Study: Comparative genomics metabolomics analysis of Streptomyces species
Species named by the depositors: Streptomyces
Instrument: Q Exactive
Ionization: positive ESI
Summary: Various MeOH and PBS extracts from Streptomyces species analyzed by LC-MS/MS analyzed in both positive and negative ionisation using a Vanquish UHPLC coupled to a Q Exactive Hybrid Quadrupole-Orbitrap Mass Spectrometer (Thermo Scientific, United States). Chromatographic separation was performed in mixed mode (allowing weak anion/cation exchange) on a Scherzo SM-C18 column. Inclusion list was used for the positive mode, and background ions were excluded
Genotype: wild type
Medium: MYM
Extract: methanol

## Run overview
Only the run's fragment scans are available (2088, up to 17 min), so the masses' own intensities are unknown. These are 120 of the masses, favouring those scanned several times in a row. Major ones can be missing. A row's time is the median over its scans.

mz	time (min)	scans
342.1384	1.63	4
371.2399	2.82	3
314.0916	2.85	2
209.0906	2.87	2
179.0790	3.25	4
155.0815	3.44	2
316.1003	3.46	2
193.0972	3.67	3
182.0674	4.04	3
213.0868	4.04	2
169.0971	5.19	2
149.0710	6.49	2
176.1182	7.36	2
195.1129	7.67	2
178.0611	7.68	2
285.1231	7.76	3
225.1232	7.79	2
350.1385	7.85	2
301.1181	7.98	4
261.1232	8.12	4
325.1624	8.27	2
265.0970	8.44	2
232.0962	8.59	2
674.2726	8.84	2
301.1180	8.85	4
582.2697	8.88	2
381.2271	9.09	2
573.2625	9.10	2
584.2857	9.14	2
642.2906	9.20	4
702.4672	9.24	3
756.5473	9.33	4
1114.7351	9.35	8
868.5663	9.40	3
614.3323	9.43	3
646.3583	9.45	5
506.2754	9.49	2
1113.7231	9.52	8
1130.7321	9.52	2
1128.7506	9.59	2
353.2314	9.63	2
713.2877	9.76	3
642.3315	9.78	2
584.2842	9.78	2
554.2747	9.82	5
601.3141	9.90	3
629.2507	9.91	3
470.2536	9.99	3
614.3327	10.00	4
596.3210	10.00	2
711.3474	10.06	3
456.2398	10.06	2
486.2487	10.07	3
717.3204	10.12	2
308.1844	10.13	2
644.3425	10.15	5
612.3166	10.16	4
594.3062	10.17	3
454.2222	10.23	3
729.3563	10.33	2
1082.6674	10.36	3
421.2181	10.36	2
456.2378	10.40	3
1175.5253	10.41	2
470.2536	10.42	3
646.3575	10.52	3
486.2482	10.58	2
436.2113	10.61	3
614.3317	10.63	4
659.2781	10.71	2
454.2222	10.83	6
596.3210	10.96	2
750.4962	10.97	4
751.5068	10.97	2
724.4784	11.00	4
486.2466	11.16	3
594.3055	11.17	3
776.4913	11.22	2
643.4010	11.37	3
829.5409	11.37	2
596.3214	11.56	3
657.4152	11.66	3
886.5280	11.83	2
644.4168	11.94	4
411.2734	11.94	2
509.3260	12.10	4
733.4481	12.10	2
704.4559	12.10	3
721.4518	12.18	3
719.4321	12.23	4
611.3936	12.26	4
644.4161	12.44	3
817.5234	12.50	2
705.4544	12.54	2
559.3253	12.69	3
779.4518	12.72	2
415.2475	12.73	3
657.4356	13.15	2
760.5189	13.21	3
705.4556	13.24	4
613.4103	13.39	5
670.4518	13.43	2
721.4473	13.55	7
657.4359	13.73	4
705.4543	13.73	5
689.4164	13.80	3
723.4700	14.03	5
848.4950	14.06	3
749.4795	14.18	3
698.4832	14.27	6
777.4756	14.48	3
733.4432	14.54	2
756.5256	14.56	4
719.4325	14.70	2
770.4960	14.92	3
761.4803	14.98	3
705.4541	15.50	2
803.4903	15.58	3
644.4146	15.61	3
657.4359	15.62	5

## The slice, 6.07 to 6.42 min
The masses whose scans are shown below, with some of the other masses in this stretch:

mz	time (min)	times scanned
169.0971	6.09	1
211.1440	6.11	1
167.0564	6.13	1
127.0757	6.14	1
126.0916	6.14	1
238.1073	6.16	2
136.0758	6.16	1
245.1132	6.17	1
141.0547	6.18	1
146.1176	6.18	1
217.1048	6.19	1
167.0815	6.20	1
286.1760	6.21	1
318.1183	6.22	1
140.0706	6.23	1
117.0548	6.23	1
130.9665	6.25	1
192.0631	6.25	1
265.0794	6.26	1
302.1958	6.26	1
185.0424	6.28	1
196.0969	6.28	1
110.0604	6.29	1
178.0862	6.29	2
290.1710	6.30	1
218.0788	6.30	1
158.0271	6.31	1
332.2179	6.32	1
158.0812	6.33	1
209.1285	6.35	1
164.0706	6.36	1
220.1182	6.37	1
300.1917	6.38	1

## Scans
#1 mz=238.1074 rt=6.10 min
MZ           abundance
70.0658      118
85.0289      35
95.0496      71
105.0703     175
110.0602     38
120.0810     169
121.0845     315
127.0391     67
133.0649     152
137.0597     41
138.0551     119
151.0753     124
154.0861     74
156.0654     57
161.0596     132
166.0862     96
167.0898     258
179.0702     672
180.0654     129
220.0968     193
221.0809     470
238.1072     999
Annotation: Likely formula C12H15NO4 ([M+H]+, ion C12H16NO4+).
Peaks:
238.1072: C12H16NO4+ precursor
221.0809: C12H13O4+ loss of NH3
220.0968: C12H14NO3+ loss of H2O
180.0654: C9H10NO3+ loss of C3H6O
179.0702: C10H11O3+ loss of C2H5NO
166.0862: C9H12NO2+ loss of C3H4O2
161.0596: C10H9O2+ loss of C2H7NO2
156.0654: C7H10NO3+ loss of C5H6O
154.0861: C8H12NO2+ loss of C4H4O2
151.0753: C9H11O2+ loss of C3H5NO2
138.0551: C7H8NO2+
137.0597: C8H9O2+
133.0649: C9H9O+
127.0391: C6H7O3+
120.0810: C8H10N+
110.0602: C6H8NO+
105.0703: C8H9+
95.0496: C6H7O+
85.0289: C4H5O2+
70.0658: C4H8N+

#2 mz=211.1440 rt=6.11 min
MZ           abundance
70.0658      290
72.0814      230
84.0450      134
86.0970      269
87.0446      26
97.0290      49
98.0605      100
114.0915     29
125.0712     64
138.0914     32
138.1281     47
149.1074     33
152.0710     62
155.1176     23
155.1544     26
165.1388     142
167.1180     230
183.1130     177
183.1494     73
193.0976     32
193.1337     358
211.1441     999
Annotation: Likely formula C11H18N2O2 ([M+H]+, ion C11H19N2O2+).
Peaks:
211.1441: C11H19N2O2+ precursor
193.1337: C11H17N2O+ loss of H2O
183.1494: C10H19N2O+ loss of CO
183.1130: C9H15N2O2+ loss of C2H4
167.1180: C9H15N2O+ loss of C2H4O
165.1388: C10H17N2+ loss of CH2O2
155.1544: C9H19N2+ loss of C2O2
155.1176: C8H15N2O+ loss of C3H4O
152.0710: C8H10NO2+ loss of C3H9N
149.1074: C9H13N2+ loss of C2H6O2
138.1281: C9H16N+ loss of C2H3NO2
138.0914: C8H12NO+ loss of C3H7NO
125.0712: C6H9N2O+ loss of C5H10O
114.0915: C6H12NO+ loss of C5H7NO
98.0605: C5H8NO+
97.0290: C5H5O2+
87.0446: C4H7O2+
86.0970: C5H12N+
84.0450: C4H6NO+
72.0814: C4H10N+
70.0658: C4H8N+
Possible structures for C11H18N2O2 [M+H]+ (probability):
Cyclo(proline-leucine), CC(C)CC1NC(=O)C2CCCN2C1=O, p=0.44
CC(C)CC1C(=O)NC2CCCN2C1=O, p=0.04
other, p=0.52

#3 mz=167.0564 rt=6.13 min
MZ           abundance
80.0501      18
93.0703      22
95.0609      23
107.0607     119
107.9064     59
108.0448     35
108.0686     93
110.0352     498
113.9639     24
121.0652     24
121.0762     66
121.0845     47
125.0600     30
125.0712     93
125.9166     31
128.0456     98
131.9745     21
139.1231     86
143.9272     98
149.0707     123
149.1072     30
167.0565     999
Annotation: [M+H]+ of C6H6N4O2; best candidate, uncertain: 1-Methylxanthine, Cn1c(=O)[nH]c2nc[nH]c2c1=O.

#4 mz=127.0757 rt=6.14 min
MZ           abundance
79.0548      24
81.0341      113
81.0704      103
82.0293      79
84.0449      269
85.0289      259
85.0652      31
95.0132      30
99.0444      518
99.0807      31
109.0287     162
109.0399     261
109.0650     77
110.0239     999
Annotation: Likely formula C7H10O2 ([M+H]+, ion C7H11O2+).

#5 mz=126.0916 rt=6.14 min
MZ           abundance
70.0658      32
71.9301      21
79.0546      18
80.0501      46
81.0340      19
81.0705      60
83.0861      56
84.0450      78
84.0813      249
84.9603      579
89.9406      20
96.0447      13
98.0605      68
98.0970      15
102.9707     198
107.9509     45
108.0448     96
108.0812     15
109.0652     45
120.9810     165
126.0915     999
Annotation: Ion formula C7H12NO+; adduct and structure open. This scan alone may not settle the call.

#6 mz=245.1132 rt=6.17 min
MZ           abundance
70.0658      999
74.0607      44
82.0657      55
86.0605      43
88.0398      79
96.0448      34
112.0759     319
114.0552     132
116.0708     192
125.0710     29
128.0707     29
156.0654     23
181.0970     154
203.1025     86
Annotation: Likely formula C10H16N2O5 ([M+H]+, ion C10H17N2O5+). Class: Carboxylic acids and derivatives.
Peaks:
203.1025: C8H15N2O4+ loss of C2H2O
181.0970: C9H13N2O2+ loss of CH2O2 + H2O
116.0708: C5H10NO2+
114.0552: C5H8NO2+
112.0759: C6H10NO+
88.0398: C3H6NO2+
86.0605: C4H8NO+
82.0657: C5H8N+
74.0607: C3H8NO+
70.0658: C4H8N+
Possible structures for C10H16N2O5 [M+H]+ (probability):
CC(=O)N1CCCC1C(=O)NC(CO)C(=O)O (in silico), p=0.09
Prolylglutamic acid, O=C(O)CCC(NC(=O)C1CCCN1)C(=O)O, p=0.03
other, p=0.88

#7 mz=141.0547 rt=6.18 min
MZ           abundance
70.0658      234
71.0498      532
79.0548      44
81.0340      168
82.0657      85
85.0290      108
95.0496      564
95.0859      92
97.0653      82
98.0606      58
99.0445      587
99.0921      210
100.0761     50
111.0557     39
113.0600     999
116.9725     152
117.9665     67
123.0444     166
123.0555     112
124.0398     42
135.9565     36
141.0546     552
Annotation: Mass differences fit CO to 113.0600, C2H2O to 99.0445, CH2O2 to 95.0496, C2H4O2 to 81.0340. By mass alone: 123.0444 C7H7O2+, 113.0600 C6H9O2+, 99.0445 C5H7O2+, 97.0653 C6H9O+, 95.0496 C6H7O+, 85.0290 C4H5O2+, 81.0340 C5H5O+, 71.0498 C4H7O+.

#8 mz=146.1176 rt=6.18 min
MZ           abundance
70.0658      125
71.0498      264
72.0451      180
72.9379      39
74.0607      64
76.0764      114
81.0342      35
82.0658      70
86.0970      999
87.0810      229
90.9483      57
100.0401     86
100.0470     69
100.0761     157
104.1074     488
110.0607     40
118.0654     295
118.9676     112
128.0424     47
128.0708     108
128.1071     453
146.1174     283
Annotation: Ion formula C7H16NO2+; adduct and structure open.
Peaks:
146.1174: C7H16NO2+ precursor
128.1071: C7H14NO+ loss of H2O
104.1074: C5H14NO+ loss of C2H2O
100.0761: C5H10NO+ loss of C2H6O
87.0810: C5H11O+ loss of C2H5NO
86.0970: C5H12N+ loss of C2H4O2
82.0658: C5H8N+
76.0764: C3H10NO+ loss of C4H6O
74.0607: C3H8NO+ loss of C4H8O
72.0451: C3H6NO+ loss of C4H10O
71.0498: C4H7O+ loss of C3H9NO
70.0658: C4H8N+ loss of C3H8O2

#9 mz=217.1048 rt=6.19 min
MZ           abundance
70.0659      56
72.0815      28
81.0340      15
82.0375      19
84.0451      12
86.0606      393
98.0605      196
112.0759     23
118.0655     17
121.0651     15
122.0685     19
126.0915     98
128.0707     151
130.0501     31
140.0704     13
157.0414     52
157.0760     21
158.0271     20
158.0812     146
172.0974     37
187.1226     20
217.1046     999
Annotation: By mass alone: 172.0974 C8H14NO3+, 158.0812 C7H12NO3+, 126.0915 C7H12NO+, 112.0759 C6H10NO+, 98.0605 C5H8NO+, 86.0606 C4H8NO+, 72.0815 C4H10N+.

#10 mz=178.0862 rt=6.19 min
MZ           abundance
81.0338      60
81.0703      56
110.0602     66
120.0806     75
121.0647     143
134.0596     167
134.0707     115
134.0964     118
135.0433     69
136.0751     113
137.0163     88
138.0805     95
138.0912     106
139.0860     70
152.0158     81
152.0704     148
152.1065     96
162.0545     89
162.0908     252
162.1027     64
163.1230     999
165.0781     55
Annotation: Best ion formula, uncertain: C10H12NO2+. Some main peaks are unassigned, so the spectrum may be mixed.

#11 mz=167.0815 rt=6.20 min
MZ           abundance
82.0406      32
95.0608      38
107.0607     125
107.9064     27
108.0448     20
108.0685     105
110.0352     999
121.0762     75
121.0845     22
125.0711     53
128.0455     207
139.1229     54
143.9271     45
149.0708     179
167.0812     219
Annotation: Likely formula C8H10N2O2 ([M+H]+, ion C8H11N2O2+).

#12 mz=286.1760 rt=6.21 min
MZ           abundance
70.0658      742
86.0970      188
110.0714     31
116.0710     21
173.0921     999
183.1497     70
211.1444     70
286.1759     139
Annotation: [M+H]+ of C13H23N3O4; a weak lead is Ile-Pro-Gly, CCC(C)C(N)C(=O)N1CCCC1C(=O)NCC(=O)O or something close to it. Class: Carboxylic acids and derivatives.
Peaks:
286.1759: C13H24N3O4+ precursor
211.1444: C11H19N2O2+ loss of C2H5NO2
183.1497: C10H19N2O+
173.0921: C7H13N2O3+
86.0970: C5H12N+
70.0658: C4H8N+

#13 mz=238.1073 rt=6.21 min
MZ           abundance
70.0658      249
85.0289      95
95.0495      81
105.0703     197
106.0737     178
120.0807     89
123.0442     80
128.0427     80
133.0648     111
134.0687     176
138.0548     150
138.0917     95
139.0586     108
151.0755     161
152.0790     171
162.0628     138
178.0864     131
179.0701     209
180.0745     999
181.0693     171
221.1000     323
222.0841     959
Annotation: Ion formula C12H16NO4+; adduct and structure open. This scan alone may not settle the call. Some main peaks are unassigned, so the spectrum may be mixed.

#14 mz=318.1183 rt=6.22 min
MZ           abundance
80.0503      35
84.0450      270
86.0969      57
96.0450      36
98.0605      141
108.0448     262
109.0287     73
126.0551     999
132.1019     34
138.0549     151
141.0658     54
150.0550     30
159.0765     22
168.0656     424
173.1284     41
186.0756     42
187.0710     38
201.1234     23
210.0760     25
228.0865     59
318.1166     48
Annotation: Ion formula C13H20NO8+; adduct and structure open.
Peaks:
318.1166: C13H20NO8+ precursor
228.0865: C10H14NO5+ loss of C3H6O3
186.0756: C8H12NO4+
168.0656: C8H10NO3+
138.0549: C7H8NO2+
126.0551: C6H8NO2+
109.0287: C6H5O2+
108.0448: C6H6NO+
98.0605: C5H8NO+
86.0969: C5H12N+
84.0450: C4H6NO+

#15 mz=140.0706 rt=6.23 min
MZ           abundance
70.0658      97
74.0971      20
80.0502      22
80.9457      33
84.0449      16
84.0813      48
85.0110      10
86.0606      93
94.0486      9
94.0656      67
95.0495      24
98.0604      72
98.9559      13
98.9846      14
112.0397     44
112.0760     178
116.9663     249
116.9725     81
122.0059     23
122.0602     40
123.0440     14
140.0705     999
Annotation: Ion formula C7H10NO2+; adduct and structure open.
Peaks:
140.0705: C7H10NO2+ precursor
123.0440: C7H7O2+ loss of NH3
122.0602: C7H8NO+ loss of H2O
112.0760: C6H10NO+ loss of CO
112.0397: C5H6NO2+ loss of C2H4
98.0604: C5H8NO+ loss of C2H2O
95.0495: C6H7O+ loss of CH3NO
94.0656: C6H8N+ loss of CH2O2
86.0606: C4H8NO+ loss of C3H2O
84.0813: C5H10N+ loss of C2O2
84.0449: C4H6NO+ loss of C3H4O
80.0502: C5H6N+ loss of C2H4O2
70.0658: C4H8N+ loss of C3H2O2

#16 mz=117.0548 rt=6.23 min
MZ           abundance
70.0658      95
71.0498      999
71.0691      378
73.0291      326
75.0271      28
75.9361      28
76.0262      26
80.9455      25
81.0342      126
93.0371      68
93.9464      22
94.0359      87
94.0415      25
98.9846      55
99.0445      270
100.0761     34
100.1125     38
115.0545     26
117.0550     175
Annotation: Likely formula C5H8O3 ([M+H]+, ion C5H9O3+).
Peaks:
117.0550: C5H9O3+ precursor
99.0445: C5H7O2+ loss of H2O
81.0342: C5H5O+ loss of 2 H2O
73.0291: C3H5O2+ loss of C2H4O
71.0498: C4H7O+ loss of CH2O2

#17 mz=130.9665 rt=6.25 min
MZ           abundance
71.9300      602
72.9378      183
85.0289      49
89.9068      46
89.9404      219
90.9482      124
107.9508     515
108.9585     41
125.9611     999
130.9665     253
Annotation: Likely inorganic or metal-containing ion.

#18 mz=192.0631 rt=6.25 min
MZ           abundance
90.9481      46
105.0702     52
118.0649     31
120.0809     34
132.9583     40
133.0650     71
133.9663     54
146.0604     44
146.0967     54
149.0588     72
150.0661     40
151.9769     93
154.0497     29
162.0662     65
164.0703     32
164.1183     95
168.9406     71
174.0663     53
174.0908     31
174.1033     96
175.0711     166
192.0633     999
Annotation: Ion formula C8H11NNaO3+; adduct and structure open. Another ion of the same compound would help confirm this.

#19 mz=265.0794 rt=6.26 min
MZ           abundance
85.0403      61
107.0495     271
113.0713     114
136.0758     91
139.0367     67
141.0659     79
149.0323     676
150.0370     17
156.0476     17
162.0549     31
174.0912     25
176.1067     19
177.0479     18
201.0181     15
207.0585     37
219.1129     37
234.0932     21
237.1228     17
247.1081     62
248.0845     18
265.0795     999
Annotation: [M+Na]+ of C10H14N2O5; probably Thymidine, Cc1cn(C2CC(O)C(CO)O2)c(=O)[nH]c1=O or a near isomer.
Peaks:
265.0795: C10H14N2NaO5+ precursor
162.0549: C9H8NO2+
149.0323: C5H6N2NaO2+
141.0659: C6H9N2O2+
139.0367: C5H8NaO3+
136.0758: C8H10NO+
113.0713: C5H9N2O+
107.0495: C7H7O+
85.0403: C3H5N2O+
Possible structures for C10H14N2O5 [M+Na]+ (probability):
Thymidine, Cc1cn(C2CC(O)C(CO)O2)c(=O)[nH]c1=O, p=0.36
Cc1cn(C2OCC(O)C2CO)c(=O)nc1O, p=0.03
other, p=0.61

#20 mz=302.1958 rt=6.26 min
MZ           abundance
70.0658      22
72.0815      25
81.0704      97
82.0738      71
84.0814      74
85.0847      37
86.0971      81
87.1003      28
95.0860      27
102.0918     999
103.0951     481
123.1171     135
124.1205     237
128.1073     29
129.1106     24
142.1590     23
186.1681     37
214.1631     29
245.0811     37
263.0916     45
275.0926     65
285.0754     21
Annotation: Best ion formula, uncertain: C15H28NO5+. This scan alone may not settle the call.
Peaks:
123.1171: C9H15+
81.0704: C6H9+

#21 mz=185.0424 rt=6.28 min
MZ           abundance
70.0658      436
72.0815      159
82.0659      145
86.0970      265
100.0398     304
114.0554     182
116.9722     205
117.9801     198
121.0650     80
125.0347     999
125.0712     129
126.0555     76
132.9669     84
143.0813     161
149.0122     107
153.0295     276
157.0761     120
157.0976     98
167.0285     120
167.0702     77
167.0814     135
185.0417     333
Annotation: By mass alone: 153.0295 C6H5N2O3+, 125.0347 C5H5N2O2+.

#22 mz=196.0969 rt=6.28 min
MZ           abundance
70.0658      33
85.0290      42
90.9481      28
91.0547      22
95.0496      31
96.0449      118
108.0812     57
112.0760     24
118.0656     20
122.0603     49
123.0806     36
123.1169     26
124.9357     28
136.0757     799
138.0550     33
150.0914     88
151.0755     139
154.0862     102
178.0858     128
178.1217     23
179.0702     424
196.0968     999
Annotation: Likely formula C10H13NO3 ([M+H]+, ion C10H14NO3+).
Peaks:
196.0968: C10H14NO3+ precursor
179.0702: C10H11O3+ loss of NH3
178.0858: C10H12NO2+ loss of H2O
154.0862: C8H12NO2+ loss of C2H2O
151.0755: C9H11O2+ loss of CH3NO
150.0914: C9H12NO+ loss of CH2O2
138.0550: C7H8NO2+ loss of C3H6O
136.0757: C8H10NO+ loss of C2H4O2
123.0806: C8H11O+ loss of C2H3NO2
122.0603: C7H8NO+ loss of C3H6O2
108.0812: C7H10N+ loss of C3H4O3
96.0449: C5H6NO+
85.0290: C4H5O2+
70.0658: C4H8N+

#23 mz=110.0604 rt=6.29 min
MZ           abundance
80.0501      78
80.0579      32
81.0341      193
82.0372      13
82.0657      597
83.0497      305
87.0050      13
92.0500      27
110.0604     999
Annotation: Ion formula C6H8NO+; adduct and structure open.
Peaks:
110.0604: C6H8NO+ precursor
92.0500: C6H6N+ loss of H2O
83.0497: C5H7O+ loss of HCN
82.0657: C5H8N+ loss of CO
81.0341: C5H5O+ loss of CH3N
80.0501: C5H6N+ loss of CH2O

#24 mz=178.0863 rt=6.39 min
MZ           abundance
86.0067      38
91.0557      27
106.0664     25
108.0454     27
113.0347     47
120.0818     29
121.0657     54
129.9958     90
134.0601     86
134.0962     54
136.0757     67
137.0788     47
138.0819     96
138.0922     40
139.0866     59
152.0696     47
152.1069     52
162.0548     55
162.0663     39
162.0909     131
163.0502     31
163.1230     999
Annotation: Ion formula C10H12NO2+; adduct and structure open. This scan alone may not settle the call. Some main peaks are unassigned, so the spectrum may be mixed.

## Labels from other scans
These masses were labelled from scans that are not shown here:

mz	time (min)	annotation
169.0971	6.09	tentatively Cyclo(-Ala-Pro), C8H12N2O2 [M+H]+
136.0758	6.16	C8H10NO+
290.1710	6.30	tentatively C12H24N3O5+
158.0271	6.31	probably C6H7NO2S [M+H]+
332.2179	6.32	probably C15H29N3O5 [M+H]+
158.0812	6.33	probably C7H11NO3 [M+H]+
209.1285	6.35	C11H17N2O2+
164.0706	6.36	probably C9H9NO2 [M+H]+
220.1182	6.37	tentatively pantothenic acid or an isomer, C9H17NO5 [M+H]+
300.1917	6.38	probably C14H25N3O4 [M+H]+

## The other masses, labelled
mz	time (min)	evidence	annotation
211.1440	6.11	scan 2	probably C11H18N2O2 [M+H]+
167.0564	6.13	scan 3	tentatively 1-Methylxanthine, C6H6N4O2 [M+H]+
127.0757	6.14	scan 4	probably C7H10O2 [M+H]+
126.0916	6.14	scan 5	probably C7H12NO+
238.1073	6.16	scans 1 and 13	probably C12H15NO4 [M+H]+
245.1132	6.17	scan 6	probably C10H16N2O5 [M+H]+
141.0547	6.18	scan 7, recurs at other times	unknown (perhaps background, or a peak's tail)
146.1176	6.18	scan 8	C7H16NO2+
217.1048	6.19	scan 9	unknown
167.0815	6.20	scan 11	probably C8H10N2O2 [M+H]+
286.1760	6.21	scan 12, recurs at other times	tentatively Ile-Pro-Gly or an isomer, C13H23N3O4 [M+H]+ (perhaps background, or a peak's tail)
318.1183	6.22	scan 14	C13H20NO8+
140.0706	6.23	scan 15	C7H10NO2+
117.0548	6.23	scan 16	probably C5H8O3 [M+H]+
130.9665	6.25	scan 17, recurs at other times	probably an inorganic or metal-containing ion (perhaps background, or a peak's tail)
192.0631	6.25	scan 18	probably C8H11NNaO3+
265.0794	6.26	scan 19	likely Thymidine or an isomer, C10H14N2O5 [M+Na]+
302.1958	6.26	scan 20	tentatively C15H28NO5+
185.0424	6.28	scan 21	unknown
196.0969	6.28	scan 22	probably C10H13NO3 [M+H]+
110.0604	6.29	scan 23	C6H8NO+
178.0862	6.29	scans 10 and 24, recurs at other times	tentatively C10H12NO2+ (the spectrum may be mixed) (perhaps background, or a peak's tail)
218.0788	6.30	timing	probably [M+Na]+ of the molecule that gives 196.0969 (C10H13NO3)

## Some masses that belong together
- At 6.28 min, 2 masses probably come from one molecule, C10H13NO3: 196.0969 [M+H]+ and 218.0788 [M+Na]+.